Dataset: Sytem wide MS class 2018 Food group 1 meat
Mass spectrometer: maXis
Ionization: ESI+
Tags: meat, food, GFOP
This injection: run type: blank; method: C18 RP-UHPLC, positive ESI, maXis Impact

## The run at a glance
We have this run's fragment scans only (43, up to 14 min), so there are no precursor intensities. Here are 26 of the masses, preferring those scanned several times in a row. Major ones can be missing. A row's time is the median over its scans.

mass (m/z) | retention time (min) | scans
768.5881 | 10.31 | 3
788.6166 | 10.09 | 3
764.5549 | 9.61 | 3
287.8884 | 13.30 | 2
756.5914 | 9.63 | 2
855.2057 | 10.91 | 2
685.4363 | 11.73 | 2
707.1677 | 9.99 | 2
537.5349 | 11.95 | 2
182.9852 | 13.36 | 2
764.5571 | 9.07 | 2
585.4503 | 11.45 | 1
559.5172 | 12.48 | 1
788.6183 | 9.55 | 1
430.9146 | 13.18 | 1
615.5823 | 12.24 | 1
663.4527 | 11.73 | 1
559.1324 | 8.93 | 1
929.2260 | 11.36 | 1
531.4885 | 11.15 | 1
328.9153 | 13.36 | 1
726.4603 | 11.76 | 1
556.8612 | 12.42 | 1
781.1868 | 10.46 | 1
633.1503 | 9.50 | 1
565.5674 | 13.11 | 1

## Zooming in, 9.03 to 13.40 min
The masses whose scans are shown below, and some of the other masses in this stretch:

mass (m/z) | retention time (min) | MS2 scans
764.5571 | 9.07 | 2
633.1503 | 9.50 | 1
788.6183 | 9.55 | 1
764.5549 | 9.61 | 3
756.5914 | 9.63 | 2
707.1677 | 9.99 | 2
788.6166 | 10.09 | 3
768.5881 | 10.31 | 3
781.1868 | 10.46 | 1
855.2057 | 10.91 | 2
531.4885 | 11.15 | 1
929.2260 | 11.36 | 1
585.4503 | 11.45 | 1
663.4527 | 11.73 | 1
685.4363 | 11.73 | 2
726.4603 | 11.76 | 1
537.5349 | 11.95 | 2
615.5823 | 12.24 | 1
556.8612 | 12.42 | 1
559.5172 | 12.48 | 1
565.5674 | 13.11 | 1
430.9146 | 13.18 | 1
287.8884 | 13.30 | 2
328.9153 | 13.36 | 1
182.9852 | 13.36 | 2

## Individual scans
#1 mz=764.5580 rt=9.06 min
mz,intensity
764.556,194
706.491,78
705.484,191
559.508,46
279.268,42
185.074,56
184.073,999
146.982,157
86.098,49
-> Best ion formula, uncertain: C42H80NNaO7P+. Estimated probability 0.64.
Peak formulas, by exact mass:
  m/z 146.982 C2H5NaO4P+
  m/z 279.268 C19H35O+
  m/z 705.484 C39H71NaO7P+ (loss of C3H9N)
  m/z 764.556 C42H80NNaO7P+ precursor

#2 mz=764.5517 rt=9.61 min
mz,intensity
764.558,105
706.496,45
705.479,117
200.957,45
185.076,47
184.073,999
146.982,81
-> Best ion formula, uncertain: C42H80NNaO7P+. Estimated probability 0.64.
Peak formulas, by exact mass:
  m/z 146.982 C2H5NaO4P+
  m/z 200.957 C4H3NaO6P+
  m/z 764.558 C42H80NNaO7P+ precursor

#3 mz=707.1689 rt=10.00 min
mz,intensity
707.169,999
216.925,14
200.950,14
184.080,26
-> Likely siloxane background ion. A better scan would help confirm this. Estimated probability 0.93.

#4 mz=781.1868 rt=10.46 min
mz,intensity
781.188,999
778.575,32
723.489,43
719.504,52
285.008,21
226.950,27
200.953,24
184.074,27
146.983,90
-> Likely siloxane background ion. A better scan would help confirm this. Estimated probability 0.93.

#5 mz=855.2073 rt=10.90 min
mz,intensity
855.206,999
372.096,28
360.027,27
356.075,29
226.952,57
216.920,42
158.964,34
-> Likely siloxane background ion. A better scan would help confirm this. Estimated probability 0.93.

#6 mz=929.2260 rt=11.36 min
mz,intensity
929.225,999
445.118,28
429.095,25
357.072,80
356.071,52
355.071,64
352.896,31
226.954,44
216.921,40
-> Likely siloxane background ion. A better scan would help confirm this. Estimated probability 0.93.

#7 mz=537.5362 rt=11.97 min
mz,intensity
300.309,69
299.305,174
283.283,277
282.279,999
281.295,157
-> [M+H]+ of C34H68N2O2; a weak lead is N-[2-(hexadecanoylamino)ethyl]hexadecanamide, CCCCCCCCCCCCCCCC(=O)NCCNC(=O)CCCCCCCCCCCCCCC or something close to it. Estimated probability 0.68. Class: Fatty Acyls.
Peak formulas, by exact mass:
  m/z 281.295 C18H37N2+
  m/z 282.279 C18H36NO+
  m/z 299.305 C18H39N2O+

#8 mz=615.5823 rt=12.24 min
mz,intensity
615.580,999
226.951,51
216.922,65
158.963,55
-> Likely inorganic or metal-containing ion. Estimated probability 0.80.

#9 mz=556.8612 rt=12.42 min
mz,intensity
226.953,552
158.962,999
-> Likely inorganic or metal-containing ion. A better scan would help confirm this. Estimated probability 0.78.

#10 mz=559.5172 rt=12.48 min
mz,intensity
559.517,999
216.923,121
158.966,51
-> Likely inorganic or metal-containing ion. A better scan would help confirm this. Estimated probability 0.78.

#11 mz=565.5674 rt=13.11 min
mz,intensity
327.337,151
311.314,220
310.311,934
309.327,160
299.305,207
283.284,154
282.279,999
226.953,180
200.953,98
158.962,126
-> [M+H]+ of C36H72N2O2; a weak lead is N-[2-(hexadecanoylamino)ethyl]octadecanamide, CCCCCCCCCCCCCCCCCC(=O)NCCNC(=O)CCCCCCCCCCCCCCC or something close to it. Estimated probability 0.55.
Peak formulas, by exact mass:
  m/z 282.279 C18H36NO+
  m/z 299.305 C18H39N2O+
  m/z 309.327 C20H41N2+
  m/z 310.311 C20H40NO+
  m/z 327.337 C20H43N2O+

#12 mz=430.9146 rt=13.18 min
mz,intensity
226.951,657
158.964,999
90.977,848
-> Likely salt cluster ion. Estimated probability 0.84.

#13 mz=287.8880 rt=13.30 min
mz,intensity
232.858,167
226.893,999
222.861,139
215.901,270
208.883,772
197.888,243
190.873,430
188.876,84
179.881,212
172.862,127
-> Likely inorganic or metal-containing ion. Estimated probability 0.80.

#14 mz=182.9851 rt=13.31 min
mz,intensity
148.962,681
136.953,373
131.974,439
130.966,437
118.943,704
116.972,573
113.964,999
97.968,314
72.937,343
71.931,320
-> Likely inorganic or metal-containing ion. Estimated probability 0.80.

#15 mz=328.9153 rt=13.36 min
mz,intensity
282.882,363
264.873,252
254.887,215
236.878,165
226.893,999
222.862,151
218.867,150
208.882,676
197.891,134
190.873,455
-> Likely inorganic or metal-containing ion. Estimated probability 0.80.

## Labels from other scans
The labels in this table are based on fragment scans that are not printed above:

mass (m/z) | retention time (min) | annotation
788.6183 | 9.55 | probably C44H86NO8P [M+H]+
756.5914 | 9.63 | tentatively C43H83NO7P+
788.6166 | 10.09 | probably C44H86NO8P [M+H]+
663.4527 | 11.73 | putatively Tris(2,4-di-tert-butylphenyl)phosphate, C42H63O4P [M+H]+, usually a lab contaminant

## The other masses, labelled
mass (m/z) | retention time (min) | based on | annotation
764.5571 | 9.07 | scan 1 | tentatively C42H80NNaO7P+
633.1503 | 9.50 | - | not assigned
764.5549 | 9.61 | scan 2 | tentatively C42H80NNaO7P+
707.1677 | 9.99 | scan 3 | probably a siloxane background ion
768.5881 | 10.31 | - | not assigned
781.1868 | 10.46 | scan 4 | probably a siloxane background ion
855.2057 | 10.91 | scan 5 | probably a siloxane background ion
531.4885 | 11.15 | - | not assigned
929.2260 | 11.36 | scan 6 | probably a siloxane background ion
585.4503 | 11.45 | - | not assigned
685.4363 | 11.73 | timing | probably [M+Na]+ of the molecule that gives 663.4527 (putatively Tris(2,4-di-tert-butylphenyl)phosphate), usually a lab contaminant
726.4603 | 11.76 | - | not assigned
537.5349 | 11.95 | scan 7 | tentatively N-[2-(hexadecanoylamino)ethyl]hexadecanamide or an isomer, C34H68N2O2 [M+H]+, usually a lab contaminant
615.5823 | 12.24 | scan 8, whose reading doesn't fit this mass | not assigned
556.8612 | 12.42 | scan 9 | probably an inorganic or metal-containing ion
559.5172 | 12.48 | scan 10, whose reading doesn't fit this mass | not assigned
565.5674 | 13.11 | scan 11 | tentatively N-[2-(hexadecanoylamino)ethyl]octadecanamide or an isomer, C36H72N2O2 [M+H]+, usually a lab contaminant
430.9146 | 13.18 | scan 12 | probably a salt cluster ion
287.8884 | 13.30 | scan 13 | probably an inorganic or metal-containing ion
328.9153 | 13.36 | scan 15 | probably an inorganic or metal-containing ion
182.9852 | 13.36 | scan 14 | probably an inorganic or metal-containing ion

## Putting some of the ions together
- At 11.73 min, 2 masses probably come from one molecule, putatively Tris(2,4-di-tert-butylphenyl)phosphate (C42H63O4P), usually a lab contaminant: 663.4527 [M+H]+ and 685.4363 [M+Na]+.